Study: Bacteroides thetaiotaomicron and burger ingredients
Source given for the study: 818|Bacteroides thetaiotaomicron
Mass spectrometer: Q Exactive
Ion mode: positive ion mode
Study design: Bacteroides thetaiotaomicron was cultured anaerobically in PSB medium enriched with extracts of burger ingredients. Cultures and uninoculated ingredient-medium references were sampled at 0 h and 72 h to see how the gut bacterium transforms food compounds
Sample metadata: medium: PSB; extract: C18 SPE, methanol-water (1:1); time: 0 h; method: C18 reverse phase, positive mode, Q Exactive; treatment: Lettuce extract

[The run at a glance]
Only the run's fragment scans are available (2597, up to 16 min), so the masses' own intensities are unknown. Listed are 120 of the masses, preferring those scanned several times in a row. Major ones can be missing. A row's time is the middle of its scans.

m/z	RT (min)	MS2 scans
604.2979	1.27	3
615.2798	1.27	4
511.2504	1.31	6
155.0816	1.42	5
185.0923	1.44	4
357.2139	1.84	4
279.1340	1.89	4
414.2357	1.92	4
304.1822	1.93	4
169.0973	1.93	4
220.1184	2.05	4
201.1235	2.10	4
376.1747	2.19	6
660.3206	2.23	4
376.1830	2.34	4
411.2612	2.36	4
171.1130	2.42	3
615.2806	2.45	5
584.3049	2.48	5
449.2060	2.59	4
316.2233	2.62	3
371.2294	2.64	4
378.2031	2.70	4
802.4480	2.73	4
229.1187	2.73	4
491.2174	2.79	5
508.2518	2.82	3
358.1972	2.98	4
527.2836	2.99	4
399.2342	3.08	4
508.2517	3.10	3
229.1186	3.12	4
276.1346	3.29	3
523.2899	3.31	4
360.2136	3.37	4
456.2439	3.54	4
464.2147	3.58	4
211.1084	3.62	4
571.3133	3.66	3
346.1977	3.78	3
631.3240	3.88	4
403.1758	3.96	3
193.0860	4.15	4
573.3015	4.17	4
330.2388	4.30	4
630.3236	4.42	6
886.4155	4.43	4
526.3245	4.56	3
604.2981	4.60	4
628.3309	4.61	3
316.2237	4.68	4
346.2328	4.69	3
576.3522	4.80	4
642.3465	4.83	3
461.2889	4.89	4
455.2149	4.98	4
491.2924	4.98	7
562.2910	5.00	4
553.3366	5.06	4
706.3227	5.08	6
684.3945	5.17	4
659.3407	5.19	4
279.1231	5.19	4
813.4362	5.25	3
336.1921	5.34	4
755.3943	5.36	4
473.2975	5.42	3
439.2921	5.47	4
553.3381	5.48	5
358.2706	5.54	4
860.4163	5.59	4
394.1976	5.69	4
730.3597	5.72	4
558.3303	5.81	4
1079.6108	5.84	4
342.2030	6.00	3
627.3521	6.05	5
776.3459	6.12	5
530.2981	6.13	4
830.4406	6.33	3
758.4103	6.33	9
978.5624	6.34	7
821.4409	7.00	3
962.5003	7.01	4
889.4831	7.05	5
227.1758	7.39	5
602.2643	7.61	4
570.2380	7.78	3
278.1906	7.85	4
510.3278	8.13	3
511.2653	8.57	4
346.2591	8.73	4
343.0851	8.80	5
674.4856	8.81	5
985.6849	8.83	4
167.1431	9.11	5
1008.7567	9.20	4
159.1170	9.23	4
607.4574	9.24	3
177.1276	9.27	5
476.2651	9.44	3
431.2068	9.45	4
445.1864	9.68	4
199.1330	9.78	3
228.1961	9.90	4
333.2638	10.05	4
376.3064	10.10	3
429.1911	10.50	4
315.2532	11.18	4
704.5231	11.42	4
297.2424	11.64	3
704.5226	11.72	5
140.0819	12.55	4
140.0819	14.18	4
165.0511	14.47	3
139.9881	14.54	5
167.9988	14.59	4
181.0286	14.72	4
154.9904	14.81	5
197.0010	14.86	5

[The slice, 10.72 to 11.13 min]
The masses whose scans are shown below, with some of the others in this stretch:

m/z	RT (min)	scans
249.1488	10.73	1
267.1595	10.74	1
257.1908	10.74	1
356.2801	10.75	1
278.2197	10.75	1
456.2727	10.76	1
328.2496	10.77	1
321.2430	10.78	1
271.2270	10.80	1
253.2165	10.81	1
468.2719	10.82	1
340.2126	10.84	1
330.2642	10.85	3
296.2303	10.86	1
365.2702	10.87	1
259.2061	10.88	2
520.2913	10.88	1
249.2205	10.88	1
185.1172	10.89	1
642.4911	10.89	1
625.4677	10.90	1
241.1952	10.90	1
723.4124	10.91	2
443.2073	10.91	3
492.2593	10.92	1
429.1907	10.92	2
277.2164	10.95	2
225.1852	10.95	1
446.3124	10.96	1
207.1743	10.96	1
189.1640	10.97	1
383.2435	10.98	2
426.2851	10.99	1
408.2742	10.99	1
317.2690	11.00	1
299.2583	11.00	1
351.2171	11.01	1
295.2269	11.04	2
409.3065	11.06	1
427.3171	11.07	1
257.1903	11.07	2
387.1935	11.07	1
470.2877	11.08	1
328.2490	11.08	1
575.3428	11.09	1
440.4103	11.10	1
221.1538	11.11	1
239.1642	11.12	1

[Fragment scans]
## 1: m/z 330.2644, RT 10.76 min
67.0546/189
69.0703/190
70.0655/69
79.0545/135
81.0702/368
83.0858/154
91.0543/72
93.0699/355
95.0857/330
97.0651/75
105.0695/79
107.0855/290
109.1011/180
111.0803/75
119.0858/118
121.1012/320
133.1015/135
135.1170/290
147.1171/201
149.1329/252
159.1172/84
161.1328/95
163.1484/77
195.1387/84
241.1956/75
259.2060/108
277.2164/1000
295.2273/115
The ion is C18H36NO4+.
Assigned peaks:
- m/z 67.0546 C5H7+
- m/z 69.0703 C5H9+
- m/z 79.0545 C6H7+
- m/z 81.0702 C6H9+
- m/z 83.0858 C6H11+
- m/z 91.0543 C7H7+
- m/z 93.0699 C7H9+
- m/z 95.0857 C7H11+
- m/z 97.0651 C6H9O+
- m/z 105.0695 C8H9+
- m/z 107.0855 C8H11+
- m/z 109.1011 C8H13+
- m/z 111.0803 C7H11O+
- m/z 119.0858 C9H11+
- m/z 121.1012 C9H13+
- m/z 133.1015 C10H13+
- m/z 135.1170 C10H15+
- m/z 147.1171 C11H15+
- m/z 149.1329 C11H17+
- m/z 159.1172 C12H15+
- m/z 161.1328 C12H17+
- m/z 163.1484 C12H19+
- m/z 241.1956 C18H25+
- m/z 259.2060 C18H27O+
- m/z 277.2164 C18H29O2+ loss of 2 H2O + NH3
- m/z 295.2273 C18H31O3+ loss of H2O + NH3

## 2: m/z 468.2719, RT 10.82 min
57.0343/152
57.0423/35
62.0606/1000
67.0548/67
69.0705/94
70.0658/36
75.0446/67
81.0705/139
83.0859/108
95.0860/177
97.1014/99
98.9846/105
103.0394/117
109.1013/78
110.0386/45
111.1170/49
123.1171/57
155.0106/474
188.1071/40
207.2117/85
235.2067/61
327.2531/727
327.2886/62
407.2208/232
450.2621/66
Probably PE 16:0, C21H42NO8P, as [M+H]+.
Assigned peaks:
- m/z 57.0343 C3H5O+
- m/z 62.0606 C2H8NO+
- m/z 67.0548 C5H7+
- m/z 69.0705 C5H9+
- m/z 75.0446 C3H7O2+
- m/z 81.0705 C6H9+
- m/z 83.0859 C6H11+
- m/z 95.0860 C7H11+
- m/z 97.1014 C7H13+
- m/z 98.9846 H4O4P+
- m/z 103.0394 C4H7O3+
- m/z 109.1013 C8H13+
- m/z 111.1170 C8H15+
- m/z 123.1171 C9H15+
- m/z 155.0106 C3H8O5P+
- m/z 188.1071 C12H14NO+
- m/z 207.2117 C15H27+
- m/z 235.2067 C16H27O+
- m/z 327.2531 C19H35O4+
- m/z 327.2886 C20H39O3+
- m/z 407.2208 C19H36O7P+ loss of C2H7NO
- m/z 450.2621 C21H41NO7P+ loss of H2O

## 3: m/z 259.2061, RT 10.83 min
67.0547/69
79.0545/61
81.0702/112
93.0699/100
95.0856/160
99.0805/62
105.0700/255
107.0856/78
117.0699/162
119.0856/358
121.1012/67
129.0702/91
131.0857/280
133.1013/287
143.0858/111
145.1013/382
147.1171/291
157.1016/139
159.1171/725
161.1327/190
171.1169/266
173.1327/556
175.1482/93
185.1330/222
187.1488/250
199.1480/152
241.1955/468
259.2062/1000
The ion is C18H27O+.
Assigned peaks:
- m/z 67.0547 C5H7+
- m/z 79.0545 C6H7+
- m/z 81.0702 C6H9+
- m/z 93.0699 C7H9+
- m/z 95.0856 C7H11+
- m/z 99.0805 C6H11O+
- m/z 105.0700 C8H9+
- m/z 107.0856 C8H11+
- m/z 117.0699 C9H9+
- m/z 119.0856 C9H11+
- m/z 121.1012 C9H13+
- m/z 129.0702 C10H9+
- m/z 131.0857 C10H11+
- m/z 133.1013 C10H13+
- m/z 143.0858 C11H11+
- m/z 145.1013 C11H13+
- m/z 147.1171 C11H15+
- m/z 157.1016 C12H13+
- m/z 159.1171 C12H15+
- m/z 161.1327 C12H17+ loss of C6H10O
- m/z 171.1169 C13H15+ loss of C5H12O
- m/z 173.1327 C13H17+ loss of C5H10O
- m/z 175.1482 C13H19+ loss of C5H8O
- m/z 185.1330 C14H17+ loss of C4H10O
- m/z 187.1488 C14H19+ loss of C4H8O
- m/z 199.1480 C15H19+ loss of C3H8O
- m/z 241.1955 C18H25+ loss of H2O
- m/z 259.2062 C18H27O+ (precursor)

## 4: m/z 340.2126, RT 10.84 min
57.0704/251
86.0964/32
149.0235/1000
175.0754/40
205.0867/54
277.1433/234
Ion C18H30NO5+, likely [M+NH4]+ of C18H26O5; structure open. Class: Benzene and substituted derivatives.
Assigned peaks:
- m/z 57.0704 C4H9+
- m/z 149.0235 C8H5O3+
- m/z 277.1433 C16H21O4+

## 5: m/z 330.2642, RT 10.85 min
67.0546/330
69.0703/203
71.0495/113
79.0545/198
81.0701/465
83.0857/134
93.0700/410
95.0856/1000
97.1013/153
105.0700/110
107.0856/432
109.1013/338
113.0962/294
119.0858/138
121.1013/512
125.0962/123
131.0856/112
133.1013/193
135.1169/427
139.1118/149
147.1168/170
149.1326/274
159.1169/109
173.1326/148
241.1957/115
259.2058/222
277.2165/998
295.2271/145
Ion C18H36NO4+, likely [M+NH4]+ of C18H32O4; structure open.
Assigned peaks:
- m/z 67.0546 C5H7+
- m/z 69.0703 C5H9+
- m/z 71.0495 C4H7O+
- m/z 79.0545 C6H7+
- m/z 81.0701 C6H9+
- m/z 83.0857 C6H11+
- m/z 93.0700 C7H9+
- m/z 95.0856 C7H11+
- m/z 97.1013 C7H13+
- m/z 105.0700 C8H9+
- m/z 107.0856 C8H11+
- m/z 109.1013 C8H13+
- m/z 113.0962 C7H13O+
- m/z 119.0858 C9H11+
- m/z 121.1013 C9H13+
- m/z 125.0962 C8H13O+
- m/z 131.0856 C10H11+
- m/z 133.1013 C10H13+
- m/z 135.1169 C10H15+
- m/z 139.1118 C9H15O+
- m/z 147.1168 C11H15+
- m/z 149.1326 C11H17+
- m/z 159.1169 C12H15+
- m/z 173.1326 C13H17+
- m/z 241.1957 C18H25+
- m/z 259.2058 C18H27O+
- m/z 277.2165 C18H29O2+ loss of 2 H2O + NH3
- m/z 295.2271 C18H31O3+ loss of H2O + NH3

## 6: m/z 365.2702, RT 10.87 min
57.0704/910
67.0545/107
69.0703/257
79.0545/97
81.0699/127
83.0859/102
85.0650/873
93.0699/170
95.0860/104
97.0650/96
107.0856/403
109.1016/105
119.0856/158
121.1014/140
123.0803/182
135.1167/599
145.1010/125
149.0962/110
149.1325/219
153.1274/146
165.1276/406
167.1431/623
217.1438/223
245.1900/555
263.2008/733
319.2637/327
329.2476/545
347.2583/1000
The ion is C22H37O4+.
Assigned peaks:
- m/z 57.0704 C4H9+
- m/z 67.0545 C5H7+
- m/z 69.0703 C5H9+
- m/z 79.0545 C6H7+
- m/z 81.0699 C6H9+
- m/z 83.0859 C6H11+
- m/z 85.0650 C5H9O+
- m/z 93.0699 C7H9+
- m/z 95.0860 C7H11+
- m/z 97.0650 C6H9O+
- m/z 107.0856 C8H11+
- m/z 109.1016 C8H13+
- m/z 119.0856 C9H11+
- m/z 121.1014 C9H13+
- m/z 123.0803 C8H11O+
- m/z 135.1167 C10H15+
- m/z 145.1010 C11H13+
- m/z 149.0962 C10H13O+
- m/z 149.1325 C11H17+
- m/z 153.1274 C10H17O+
- m/z 165.1276 C11H17O+
- m/z 167.1431 C11H19O+
- m/z 217.1438 C11H21O4+
- m/z 245.1900 C17H25O+
- m/z 263.2008 C17H27O2+
- m/z 319.2637 C21H35O2+ loss of CH2O2
- m/z 329.2476 C22H33O2+ loss of 2 H2O
- m/z 347.2583 C22H35O3+ loss of H2O

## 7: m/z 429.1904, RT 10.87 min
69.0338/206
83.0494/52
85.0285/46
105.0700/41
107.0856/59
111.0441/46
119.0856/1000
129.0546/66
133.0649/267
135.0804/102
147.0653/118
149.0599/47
The ion is C24H29O7+.
Assigned peaks:
- m/z 69.0338 C4H5O+
- m/z 83.0494 C5H7O+
- m/z 85.0285 C4H5O2+
- m/z 105.0700 C8H9+
- m/z 107.0856 C8H11+
- m/z 111.0441 C6H7O2+
- m/z 119.0856 C9H11+
- m/z 129.0546 C6H9O3+
- m/z 133.0649 C9H9O+
- m/z 135.0804 C9H11O+
- m/z 147.0653 C6H11O4+
- m/z 149.0599 C9H9O2+

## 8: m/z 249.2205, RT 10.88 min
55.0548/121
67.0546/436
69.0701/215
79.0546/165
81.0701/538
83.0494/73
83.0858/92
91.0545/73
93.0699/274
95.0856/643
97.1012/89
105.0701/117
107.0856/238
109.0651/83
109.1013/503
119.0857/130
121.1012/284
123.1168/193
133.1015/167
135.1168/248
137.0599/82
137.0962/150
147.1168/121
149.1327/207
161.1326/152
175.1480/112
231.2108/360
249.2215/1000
The ion is C17H29O+.
Assigned peaks:
- m/z 55.0548 C4H7+
- m/z 67.0546 C5H7+
- m/z 69.0701 C5H9+
- m/z 79.0546 C6H7+
- m/z 81.0701 C6H9+
- m/z 83.0494 C5H7O+
- m/z 83.0858 C6H11+
- m/z 91.0545 C7H7+
- m/z 93.0699 C7H9+
- m/z 95.0856 C7H11+
- m/z 97.1012 C7H13+
- m/z 105.0701 C8H9+
- m/z 107.0856 C8H11+
- m/z 109.0651 C7H9O+
- m/z 109.1013 C8H13+
- m/z 119.0857 C9H11+
- m/z 121.1012 C9H13+
- m/z 123.1168 C9H15+
- m/z 133.1015 C10H13+
- m/z 135.1168 C10H15+
- m/z 137.0962 C9H13O+
- m/z 147.1168 C11H15+
- m/z 149.1327 C11H17+
- m/z 161.1326 C12H17+ loss of C5H12O
- m/z 175.1480 C13H19+ loss of C4H10O
- m/z 231.2108 C17H27+ loss of H2O
- m/z 249.2215 C17H29O+ (precursor)

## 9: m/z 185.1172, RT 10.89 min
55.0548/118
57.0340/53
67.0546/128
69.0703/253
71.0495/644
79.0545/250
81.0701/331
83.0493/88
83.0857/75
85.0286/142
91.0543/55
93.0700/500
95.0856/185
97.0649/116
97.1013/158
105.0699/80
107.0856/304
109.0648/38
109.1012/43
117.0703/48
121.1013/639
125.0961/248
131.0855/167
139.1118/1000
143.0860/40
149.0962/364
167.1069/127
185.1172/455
The ion is C10H17O3+.
Assigned peaks:
- m/z 55.0548 C4H7+
- m/z 57.0340 C3H5O+
- m/z 67.0546 C5H7+
- m/z 69.0703 C5H9+
- m/z 71.0495 C4H7O+
- m/z 79.0545 C6H7+
- m/z 81.0701 C6H9+
- m/z 83.0493 C5H7O+
- m/z 83.0857 C6H11+
- m/z 85.0286 C4H5O2+
- m/z 91.0543 C7H7+
- m/z 93.0700 C7H9+ loss of C3H8O3
- m/z 95.0856 C7H11+ loss of C3H6O3
- m/z 97.0649 C6H9O+ loss of C4H8O2
- m/z 97.1013 C7H13+ loss of C3H4O3
- m/z 105.0699 C8H9+
- m/z 107.0856 C8H11+ loss of C2H6O3
- m/z 109.1012 C8H13+ loss of C2H4O3
- m/z 117.0703 C9H9+
- m/z 121.1013 C9H13+ loss of CH2O2 + H2O
- m/z 125.0961 C8H13O+ loss of C2H4O2
- m/z 131.0855 C10H11+ loss of 3 H2O
- m/z 139.1118 C9H15O+ loss of CH2O2
- m/z 149.0962 C10H13O+ loss of 2 H2O
- m/z 167.1069 C10H15O2+ loss of H2O
- m/z 185.1172 C10H17O3+ (precursor)

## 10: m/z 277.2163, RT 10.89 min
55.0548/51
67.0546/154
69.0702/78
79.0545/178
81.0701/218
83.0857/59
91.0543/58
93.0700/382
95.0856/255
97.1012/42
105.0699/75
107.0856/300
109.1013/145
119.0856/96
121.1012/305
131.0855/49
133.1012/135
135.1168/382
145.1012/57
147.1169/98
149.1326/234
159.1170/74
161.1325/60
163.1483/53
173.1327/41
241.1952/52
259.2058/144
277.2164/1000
The ion is C18H29O2+.
Assigned peaks:
- m/z 55.0548 C4H7+
- m/z 67.0546 C5H7+
- m/z 69.0702 C5H9+
- m/z 79.0545 C6H7+
- m/z 81.0701 C6H9+
- m/z 83.0857 C6H11+
- m/z 91.0543 C7H7+
- m/z 93.0700 C7H9+
- m/z 95.0856 C7H11+
- m/z 97.1012 C7H13+
- m/z 105.0699 C8H9+
- m/z 107.0856 C8H11+
- m/z 109.1013 C8H13+
- m/z 119.0856 C9H11+
- m/z 121.1012 C9H13+
- m/z 131.0855 C10H11+
- m/z 133.1012 C10H13+
- m/z 135.1168 C10H15+
- m/z 145.1012 C11H13+
- m/z 147.1169 C11H15+
- m/z 149.1326 C11H17+
- m/z 159.1170 C12H15+
- m/z 161.1325 C12H17+
- m/z 163.1483 C12H19+
- m/z 173.1327 C13H17+
- m/z 241.1952 C18H25+ loss of 2 H2O
- m/z 259.2058 C18H27O+ loss of H2O
- m/z 277.2164 C18H29O2+ (precursor)

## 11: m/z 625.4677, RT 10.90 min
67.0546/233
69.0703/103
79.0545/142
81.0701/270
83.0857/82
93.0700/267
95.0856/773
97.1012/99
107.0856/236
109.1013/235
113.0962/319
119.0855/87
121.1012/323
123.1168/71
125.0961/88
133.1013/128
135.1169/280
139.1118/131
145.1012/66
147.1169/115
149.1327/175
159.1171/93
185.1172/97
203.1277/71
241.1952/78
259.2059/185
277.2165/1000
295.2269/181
Comes out with scan 5, and together they fit one molecule, C18H32O4, as [M+NH4]+ there and [2M+H]+ here. That would make the ion C36H65O8+.
Assigned peaks:
- m/z 67.0546 C5H7+
- m/z 69.0703 C5H9+
- m/z 79.0545 C6H7+
- m/z 81.0701 C6H9+
- m/z 83.0857 C6H11+
- m/z 93.0700 C7H9+
- m/z 95.0856 C7H11+
- m/z 97.1012 C7H13+
- m/z 107.0856 C8H11+
- m/z 109.1013 C8H13+
- m/z 113.0962 C7H13O+
- m/z 119.0855 C9H11+
- m/z 121.1012 C9H13+
- m/z 123.1168 C9H15+
- m/z 125.0961 C8H13O+
- m/z 133.1013 C10H13+
- m/z 135.1169 C10H15+
- m/z 139.1118 C9H15O+
- m/z 145.1012 C11H13+
- m/z 147.1169 C11H15+
- m/z 149.1327 C11H17+
- m/z 159.1171 C12H15+
- m/z 185.1172 C10H17O3+
- m/z 203.1277 C10H19O4+
- m/z 241.1952 C18H25+
- m/z 259.2059 C18H27O+
- m/z 277.2165 C18H29O2+
- m/z 295.2269 C18H31O3+

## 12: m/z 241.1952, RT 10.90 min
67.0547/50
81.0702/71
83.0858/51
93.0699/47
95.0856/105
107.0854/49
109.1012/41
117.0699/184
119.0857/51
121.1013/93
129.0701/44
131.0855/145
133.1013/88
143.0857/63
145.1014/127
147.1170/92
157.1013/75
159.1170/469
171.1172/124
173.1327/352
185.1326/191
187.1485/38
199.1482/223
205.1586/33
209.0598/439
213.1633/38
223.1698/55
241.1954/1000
The ion is C18H25+.
Assigned peaks:
- m/z 67.0547 C5H7+
- m/z 81.0702 C6H9+
- m/z 83.0858 C6H11+
- m/z 93.0699 C7H9+
- m/z 95.0856 C7H11+
- m/z 107.0854 C8H11+
- m/z 109.1012 C8H13+
- m/z 117.0699 C9H9+
- m/z 119.0857 C9H11+
- m/z 121.1013 C9H13+
- m/z 129.0701 C10H9+
- m/z 131.0855 C10H11+
- m/z 133.1013 C10H13+
- m/z 143.0857 C11H11+ loss of C7H14
- m/z 145.1014 C11H13+ loss of C7H12
- m/z 147.1170 C11H15+ loss of C7H10
- m/z 157.1013 C12H13+ loss of C6H12
- m/z 159.1170 C12H15+ loss of C6H10
- m/z 171.1172 C13H15+ loss of C5H10
- m/z 173.1327 C13H17+ loss of C5H8
- m/z 185.1326 C14H17+ loss of C4H8
- m/z 187.1485 C14H19+ loss of C4H6
- m/z 199.1482 C15H19+ loss of C3H6
- m/z 213.1633 C16H21+ loss of C2H4
- m/z 241.1954 C18H25+ (precursor)

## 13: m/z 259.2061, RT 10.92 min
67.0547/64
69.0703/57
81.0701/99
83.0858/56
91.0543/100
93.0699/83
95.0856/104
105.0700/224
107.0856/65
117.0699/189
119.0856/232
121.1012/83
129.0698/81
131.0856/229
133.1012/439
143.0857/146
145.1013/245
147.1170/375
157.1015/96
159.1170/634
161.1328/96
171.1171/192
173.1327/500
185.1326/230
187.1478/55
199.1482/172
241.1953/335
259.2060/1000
The ion is C18H27O+.
Assigned peaks:
- m/z 67.0547 C5H7+
- m/z 69.0703 C5H9+
- m/z 81.0701 C6H9+
- m/z 83.0858 C6H11+
- m/z 91.0543 C7H7+
- m/z 93.0699 C7H9+
- m/z 95.0856 C7H11+
- m/z 105.0700 C8H9+
- m/z 107.0856 C8H11+
- m/z 117.0699 C9H9+
- m/z 119.0856 C9H11+
- m/z 121.1012 C9H13+
- m/z 129.0698 C10H9+
- m/z 131.0856 C10H11+
- m/z 133.1012 C10H13+
- m/z 143.0857 C11H11+
- m/z 145.1013 C11H13+
- m/z 147.1170 C11H15+
- m/z 157.1015 C12H13+
- m/z 159.1170 C12H15+
- m/z 161.1328 C12H17+ loss of C6H10O
- m/z 171.1171 C13H15+ loss of C5H12O
- m/z 173.1327 C13H17+ loss of C5H10O
- m/z 185.1326 C14H17+ loss of C4H10O
- m/z 187.1478 C14H19+ loss of C4H8O
- m/z 199.1482 C15H19+ loss of C3H8O
- m/z 241.1953 C18H25+ loss of H2O
- m/z 259.2060 C18H27O+ (precursor)

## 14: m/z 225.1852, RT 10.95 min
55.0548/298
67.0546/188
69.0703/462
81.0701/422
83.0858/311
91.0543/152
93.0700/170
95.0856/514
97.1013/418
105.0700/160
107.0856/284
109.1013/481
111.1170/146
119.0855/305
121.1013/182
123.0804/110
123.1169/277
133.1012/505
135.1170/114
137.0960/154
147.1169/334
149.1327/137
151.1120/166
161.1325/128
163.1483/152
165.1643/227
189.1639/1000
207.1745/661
The ion is C14H25O2+.
Assigned peaks:
- m/z 55.0548 C4H7+
- m/z 67.0546 C5H7+
- m/z 69.0703 C5H9+
- m/z 81.0701 C6H9+
- m/z 83.0858 C6H11+
- m/z 91.0543 C7H7+
- m/z 93.0700 C7H9+
- m/z 95.0856 C7H11+
- m/z 97.1013 C7H13+
- m/z 105.0700 C8H9+
- m/z 107.0856 C8H11+
- m/z 109.1013 C8H13+
- m/z 111.1170 C8H15+
- m/z 119.0855 C9H11+
- m/z 121.1013 C9H13+
- m/z 123.0804 C8H11O+
- m/z 123.1169 C9H15+
- m/z 135.1170 C10H15+ loss of C4H10O2
- m/z 137.0960 C9H13O+ loss of C5H12O
- m/z 147.1169 C11H15+
- m/z 149.1327 C11H17+ loss of C3H8O2
- m/z 151.1120 C10H15O+ loss of C4H10O
- m/z 161.1325 C12H17+
- m/z 163.1483 C12H19+ loss of C2H6O2
- m/z 165.1643 C12H21+ loss of C2H4O2
- m/z 189.1639 C14H21+ loss of 2 H2O
- m/z 207.1745 C14H23O+ loss of H2O

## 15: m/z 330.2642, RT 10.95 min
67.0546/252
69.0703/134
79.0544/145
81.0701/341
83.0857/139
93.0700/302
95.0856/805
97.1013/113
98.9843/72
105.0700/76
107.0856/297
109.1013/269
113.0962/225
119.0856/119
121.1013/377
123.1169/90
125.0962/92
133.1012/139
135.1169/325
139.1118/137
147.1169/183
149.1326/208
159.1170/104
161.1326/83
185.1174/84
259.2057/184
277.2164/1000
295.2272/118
Ion C18H36NO4+, likely [M+NH4]+ of C18H32O4; structure open.
Assigned peaks:
- m/z 67.0546 C5H7+
- m/z 69.0703 C5H9+
- m/z 79.0544 C6H7+
- m/z 81.0701 C6H9+
- m/z 83.0857 C6H11+
- m/z 93.0700 C7H9+
- m/z 95.0856 C7H11+
- m/z 97.1013 C7H13+
- m/z 105.0700 C8H9+
- m/z 107.0856 C8H11+
- m/z 109.1013 C8H13+
- m/z 113.0962 C7H13O+
- m/z 119.0856 C9H11+
- m/z 121.1013 C9H13+
- m/z 123.1169 C9H15+
- m/z 125.0962 C8H13O+
- m/z 133.1012 C10H13+
- m/z 135.1169 C10H15+
- m/z 139.1118 C9H15O+
- m/z 147.1169 C11H15+
- m/z 149.1326 C11H17+
- m/z 159.1170 C12H15+
- m/z 161.1326 C12H17+
- m/z 185.1174 C10H17O3+
- m/z 259.2057 C18H27O+
- m/z 277.2164 C18H29O2+ loss of 2 H2O + NH3
- m/z 295.2272 C18H31O3+ loss of H2O + NH3

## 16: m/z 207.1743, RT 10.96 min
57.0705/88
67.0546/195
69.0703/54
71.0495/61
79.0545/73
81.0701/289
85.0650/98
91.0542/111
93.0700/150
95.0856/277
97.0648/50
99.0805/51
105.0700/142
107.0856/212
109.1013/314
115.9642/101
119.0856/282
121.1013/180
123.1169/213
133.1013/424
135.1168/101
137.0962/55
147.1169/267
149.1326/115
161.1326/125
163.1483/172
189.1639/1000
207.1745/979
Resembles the [M+H]+ spectrum of b-Caryophyllene oxide (C=C1CCC2OC2(C)CCC2C1CC2(C)C, m/z 221.1900); the precursor differs by -CH2. Formula C14H22O, [M+H]+. Most simply one CH2 fewer (demethylated form or lower homolog), position undetermined. The scaffold is a hypothesis.
Assigned peaks:
- m/z 57.0705 C4H9+
- m/z 67.0546 C5H7+
- m/z 69.0703 C5H9+
- m/z 71.0495 C4H7O+
- m/z 79.0545 C6H7+
- m/z 81.0701 C6H9+
- m/z 85.0650 C5H9O+
- m/z 91.0542 C7H7+
- m/z 93.0700 C7H9+
- m/z 95.0856 C7H11+
- m/z 97.0648 C6H9O+
- m/z 105.0700 C8H9+
- m/z 107.0856 C8H11+
- m/z 109.1013 C8H13+ loss of C6H10O
- m/z 119.0856 C9H11+ loss of C5H12O
- m/z 121.1013 C9H13+ loss of C5H10O
- m/z 123.1169 C9H15+ loss of C5H8O
- m/z 133.1013 C10H13+ loss of C4H10O
- m/z 135.1168 C10H15+ loss of C4H8O
- m/z 137.0962 C9H13O+ loss of C5H10
- m/z 147.1169 C11H15+ loss of C3H8O
- m/z 149.1326 C11H17+ loss of C3H6O
- m/z 161.1326 C12H17+ loss of C2H6O
- m/z 163.1483 C12H19+ loss of C2H4O
- m/z 189.1639 C14H21+ loss of H2O
- m/z 207.1745 C14H23O+ (precursor)

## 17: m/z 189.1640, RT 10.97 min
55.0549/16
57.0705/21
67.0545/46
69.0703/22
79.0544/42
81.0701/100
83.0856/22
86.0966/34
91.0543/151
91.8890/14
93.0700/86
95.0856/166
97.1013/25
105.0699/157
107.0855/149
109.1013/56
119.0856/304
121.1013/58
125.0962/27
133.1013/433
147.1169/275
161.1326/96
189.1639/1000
Elutes with scan 16, and together they fit one molecule, C14H22O, as [M+H]+ there and [M+H-H2O]+ here. The ion is then C14H21+.
Assigned peaks:
- m/z 57.0705 C4H9+
- m/z 67.0545 C5H7+
- m/z 69.0703 C5H9+
- m/z 79.0544 C6H7+
- m/z 81.0701 C6H9+
- m/z 83.0856 C6H11+
- m/z 91.0543 C7H7+ loss of C7H14
- m/z 93.0700 C7H9+ loss of C7H12
- m/z 95.0856 C7H11+ loss of C7H10
- m/z 97.1013 C7H13+ loss of C7H8
- m/z 105.0699 C8H9+ loss of C6H12
- m/z 107.0855 C8H11+ loss of C6H10
- m/z 109.1013 C8H13+ loss of C6H8
- m/z 119.0856 C9H11+ loss of C5H10
- m/z 121.1013 C9H13+ loss of C5H8
- m/z 133.1013 C10H13+ loss of C4H8
- m/z 147.1169 C11H15+ loss of C3H6
- m/z 161.1326 C12H17+ loss of C2H4
- m/z 189.1639 C14H21+ (precursor)

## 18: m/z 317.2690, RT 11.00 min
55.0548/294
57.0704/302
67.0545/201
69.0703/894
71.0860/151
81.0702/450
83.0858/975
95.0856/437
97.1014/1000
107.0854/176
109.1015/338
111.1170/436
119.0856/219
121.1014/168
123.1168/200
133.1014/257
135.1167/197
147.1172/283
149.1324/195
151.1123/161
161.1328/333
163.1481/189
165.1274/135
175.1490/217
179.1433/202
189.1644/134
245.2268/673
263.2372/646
Ion C18H37O4+, likely [M+H]+ of C18H36O4; structure open.
Assigned peaks:
- m/z 55.0548 C4H7+
- m/z 57.0704 C4H9+
- m/z 67.0545 C5H7+
- m/z 69.0703 C5H9+
- m/z 71.0860 C5H11+
- m/z 81.0702 C6H9+
- m/z 83.0858 C6H11+
- m/z 95.0856 C7H11+
- m/z 97.1014 C7H13+
- m/z 107.0854 C8H11+
- m/z 109.1015 C8H13+
- m/z 111.1170 C8H15+
- m/z 119.0856 C9H11+
- m/z 121.1014 C9H13+
- m/z 123.1168 C9H15+
- m/z 133.1014 C10H13+
- m/z 135.1167 C10H15+
- m/z 147.1172 C11H15+
- m/z 149.1324 C11H17+
- m/z 151.1123 C10H15O+
- m/z 161.1328 C12H17+
- m/z 163.1481 C12H19+
- m/z 165.1274 C11H17O+
- m/z 245.2268 C18H29+
- m/z 263.2372 C18H31O+ loss of 3 H2O

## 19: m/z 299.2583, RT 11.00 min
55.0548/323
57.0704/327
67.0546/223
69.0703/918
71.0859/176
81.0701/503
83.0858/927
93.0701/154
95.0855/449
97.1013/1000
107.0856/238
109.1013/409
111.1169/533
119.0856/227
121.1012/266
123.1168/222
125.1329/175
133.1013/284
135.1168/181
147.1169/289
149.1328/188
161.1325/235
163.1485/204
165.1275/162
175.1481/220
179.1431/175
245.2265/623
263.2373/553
Appears at about the same time as scan 18, and the two masses fit one molecule, C18H36O4, as [M+H]+ there and [M+H-H2O]+ here. The ion is then C18H35O3+.
Assigned peaks:
- m/z 55.0548 C4H7+
- m/z 57.0704 C4H9+
- m/z 67.0546 C5H7+
- m/z 69.0703 C5H9+
- m/z 71.0859 C5H11+
- m/z 81.0701 C6H9+
- m/z 83.0858 C6H11+
- m/z 93.0701 C7H9+
- m/z 95.0855 C7H11+
- m/z 97.1013 C7H13+
- m/z 107.0856 C8H11+
- m/z 109.1013 C8H13+
- m/z 111.1169 C8H15+
- m/z 119.0856 C9H11+
- m/z 121.1012 C9H13+
- m/z 123.1168 C9H15+
- m/z 125.1329 C9H17+
- m/z 133.1013 C10H13+
- m/z 135.1168 C10H15+
- m/z 147.1169 C11H15+
- m/z 149.1328 C11H17+
- m/z 161.1325 C12H17+
- m/z 163.1485 C12H19+
- m/z 245.2265 C18H29+ loss of 3 H2O
- m/z 263.2373 C18H31O+ loss of 2 H2O

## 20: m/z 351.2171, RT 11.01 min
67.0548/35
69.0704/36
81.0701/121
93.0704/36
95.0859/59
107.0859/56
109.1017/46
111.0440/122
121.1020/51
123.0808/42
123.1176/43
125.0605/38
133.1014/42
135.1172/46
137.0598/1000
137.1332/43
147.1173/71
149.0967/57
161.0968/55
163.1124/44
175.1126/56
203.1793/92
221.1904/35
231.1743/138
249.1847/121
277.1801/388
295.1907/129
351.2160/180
The ion is C20H31O5+.
Assigned peaks:
- m/z 81.0701 C6H9+
- m/z 95.0859 C7H11+
- m/z 107.0859 C8H11+
- m/z 109.1017 C8H13+
- m/z 111.0440 C6H7O2+
- m/z 121.1020 C9H13+
- m/z 123.0808 C8H11O+
- m/z 123.1176 C9H15+
- m/z 133.1014 C10H13+
- m/z 135.1172 C10H15+
- m/z 137.0598 C8H9O2+
- m/z 137.1332 C10H17+
- m/z 147.1173 C11H15+
- m/z 149.0967 C10H13O+
- m/z 161.0968 C11H13O+
- m/z 163.1124 C11H15O+
- m/z 175.1126 C12H15O+
- m/z 203.1793 C15H23+
- m/z 231.1743 C16H23O+
- m/z 249.1847 C16H25O2+
- m/z 277.1801 C17H25O3+ loss of C3H6O2
- m/z 295.1907 C17H27O4+ loss of C3H4O
- m/z 351.2160 C20H31O5+ (precursor)

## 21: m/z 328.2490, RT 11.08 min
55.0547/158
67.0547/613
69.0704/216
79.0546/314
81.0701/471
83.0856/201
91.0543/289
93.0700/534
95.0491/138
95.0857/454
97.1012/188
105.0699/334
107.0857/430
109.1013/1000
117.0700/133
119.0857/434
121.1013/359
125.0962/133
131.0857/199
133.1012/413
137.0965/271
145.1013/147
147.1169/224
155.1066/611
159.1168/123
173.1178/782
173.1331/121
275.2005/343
The ion is C18H34NO4+.
Assigned peaks:
- m/z 55.0547 C4H7+
- m/z 67.0547 C5H7+
- m/z 69.0704 C5H9+
- m/z 79.0546 C6H7+
- m/z 81.0701 C6H9+
- m/z 83.0856 C6H11+
- m/z 91.0543 C7H7+
- m/z 93.0700 C7H9+
- m/z 95.0491 C6H7O+
- m/z 95.0857 C7H11+
- m/z 97.1012 C7H13+
- m/z 105.0699 C8H9+
- m/z 107.0857 C8H11+
- m/z 109.1013 C8H13+
- m/z 117.0700 C9H9+
- m/z 119.0857 C9H11+
- m/z 121.1013 C9H13+
- m/z 125.0962 C8H13O+
- m/z 131.0857 C10H11+
- m/z 133.1012 C10H13+
- m/z 137.0965 C9H13O+
- m/z 145.1013 C11H13+
- m/z 147.1169 C11H15+
- m/z 155.1066 C9H15O2+
- m/z 159.1168 C12H15+
- m/z 173.1178 C9H17O3+
- m/z 173.1331 C13H17+
- m/z 275.2005 C18H27O2+ loss of 2 H2O + NH3

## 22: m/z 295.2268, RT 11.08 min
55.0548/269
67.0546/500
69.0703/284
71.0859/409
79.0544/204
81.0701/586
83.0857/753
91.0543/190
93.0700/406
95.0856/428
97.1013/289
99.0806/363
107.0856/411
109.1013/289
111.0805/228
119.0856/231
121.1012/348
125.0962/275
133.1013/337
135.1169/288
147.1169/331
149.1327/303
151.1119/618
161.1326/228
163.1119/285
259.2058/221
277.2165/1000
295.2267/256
The ion is C18H31O3+.
Assigned peaks:
- m/z 55.0548 C4H7+
- m/z 67.0546 C5H7+
- m/z 69.0703 C5H9+
- m/z 71.0859 C5H11+
- m/z 79.0544 C6H7+
- m/z 81.0701 C6H9+
- m/z 83.0857 C6H11+
- m/z 91.0543 C7H7+
- m/z 93.0700 C7H9+
- m/z 95.0856 C7H11+
- m/z 97.1013 C7H13+
- m/z 99.0806 C6H11O+
- m/z 107.0856 C8H11+
- m/z 109.1013 C8H13+
- m/z 111.0805 C7H11O+
- m/z 119.0856 C9H11+
- m/z 121.1012 C9H13+
- m/z 125.0962 C8H13O+
- m/z 133.1013 C10H13+
- m/z 135.1169 C10H15+
- m/z 147.1169 C11H15+
- m/z 149.1327 C11H17+
- m/z 151.1119 C10H15O+
- m/z 161.1326 C12H17+
- m/z 163.1119 C11H15O+
- m/z 259.2058 C18H27O+ loss of 2 H2O
- m/z 277.2165 C18H29O2+ loss of H2O
- m/z 295.2267 C18H31O3+ (precursor)

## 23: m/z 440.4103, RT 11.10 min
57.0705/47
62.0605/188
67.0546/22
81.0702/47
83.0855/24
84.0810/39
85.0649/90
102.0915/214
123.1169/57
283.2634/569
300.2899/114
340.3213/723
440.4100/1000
Ion C27H54NO3+, likely [M+H]+ of C27H53NO3; structure open. Class: Fatty Acyls.
Candidates for C27H53NO3 [M+H]+, with the chance of each:
- CCCCCCCCCCCCCCCC(=O)OCCN1C(C)(C)CC(O)CC1(C)C (in silico) (0.20)
- something else (0.80)
Assigned peaks:
- m/z 57.0705 C4H9+
- m/z 62.0605 C2H8NO+
- m/z 81.0702 C6H9+
- m/z 84.0810 C5H10N+
- m/z 85.0649 C5H9O+
- m/z 102.0915 C5H12NO+
- m/z 123.1169 C9H15+
- m/z 283.2634 C18H35O2+
- m/z 300.2899 C18H38NO2+
- m/z 340.3213 C21H42NO2+
- m/z 440.4100 C27H54NO3+ (precursor)

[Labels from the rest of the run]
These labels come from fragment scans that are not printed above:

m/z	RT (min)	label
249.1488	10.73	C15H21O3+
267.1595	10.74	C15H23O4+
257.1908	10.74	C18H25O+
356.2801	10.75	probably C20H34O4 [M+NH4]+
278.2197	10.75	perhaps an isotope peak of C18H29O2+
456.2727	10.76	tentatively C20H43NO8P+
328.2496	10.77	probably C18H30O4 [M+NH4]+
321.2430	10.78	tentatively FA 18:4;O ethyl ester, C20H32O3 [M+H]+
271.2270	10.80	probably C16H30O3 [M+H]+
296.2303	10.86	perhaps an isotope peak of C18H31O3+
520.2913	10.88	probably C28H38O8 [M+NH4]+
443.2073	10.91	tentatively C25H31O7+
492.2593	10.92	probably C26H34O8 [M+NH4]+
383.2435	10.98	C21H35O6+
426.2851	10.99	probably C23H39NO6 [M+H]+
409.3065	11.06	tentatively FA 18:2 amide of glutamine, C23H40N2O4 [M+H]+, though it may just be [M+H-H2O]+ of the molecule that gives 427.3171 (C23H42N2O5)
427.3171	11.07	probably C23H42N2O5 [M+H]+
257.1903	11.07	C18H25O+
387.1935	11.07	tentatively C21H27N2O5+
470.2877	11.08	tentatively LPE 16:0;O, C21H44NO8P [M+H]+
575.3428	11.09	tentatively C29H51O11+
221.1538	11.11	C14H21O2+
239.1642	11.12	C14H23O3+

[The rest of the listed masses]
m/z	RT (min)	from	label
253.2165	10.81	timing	probably [M+H-H2O]+ of the molecule that gives 271.2270 (C16H30O3)
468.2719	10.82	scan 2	likely PE 16:0, C21H42NO8P [M+H]+
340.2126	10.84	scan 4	probably C18H26O5 [M+NH4]+
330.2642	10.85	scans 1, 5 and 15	probably C18H32O4 [M+NH4]+
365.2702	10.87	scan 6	C22H37O4+
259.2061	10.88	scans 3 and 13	C18H27O+
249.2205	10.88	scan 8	C17H29O+
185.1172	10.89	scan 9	C10H17O3+
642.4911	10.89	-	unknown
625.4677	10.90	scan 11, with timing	probably [2M+H]+ of the molecule that gives 330.2642 (C18H32O4)
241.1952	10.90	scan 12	C18H25+
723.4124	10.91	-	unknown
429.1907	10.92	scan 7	C24H29O7+
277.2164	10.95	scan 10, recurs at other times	C18H29O2+ (perhaps background, or a peak's tail)
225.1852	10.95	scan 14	C14H25O2+
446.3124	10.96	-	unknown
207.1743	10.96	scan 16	probably C14H22O [M+H]+
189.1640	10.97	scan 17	C14H21+
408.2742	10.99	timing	probably [M+H-H2O]+ of the molecule that gives 426.2851 (C23H39NO6)
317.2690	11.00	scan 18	probably C18H36O4 [M+H]+
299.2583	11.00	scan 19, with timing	probably [M+H-H2O]+ of the molecule that gives 317.2690 (C18H36O4)
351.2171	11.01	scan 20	C20H31O5+
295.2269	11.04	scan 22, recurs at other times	C18H31O3+ (perhaps background, or a peak's tail)
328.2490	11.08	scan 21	C18H34NO4+
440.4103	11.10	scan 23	probably C27H53NO3 [M+H]+

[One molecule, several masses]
- At 10.80 min, 2 masses probably come from one molecule, C16H30O3: 271.2270 [M+H]+ and 253.2165 [M+H-H2O]+.
- At 10.85 min, 2 masses probably come from one molecule, C18H32O4: 330.2642 [M+NH4]+ and 625.4677 [2M+H]+.
- At 10.99 min, 2 masses probably come from one molecule, C23H39NO6: 426.2851 [M+H]+ and 408.2742 [M+H-H2O]+.
- At 11.00 min, 2 masses probably come from one molecule, C18H36O4: 317.2690 [M+H]+ and 299.2583 [M+H-H2O]+.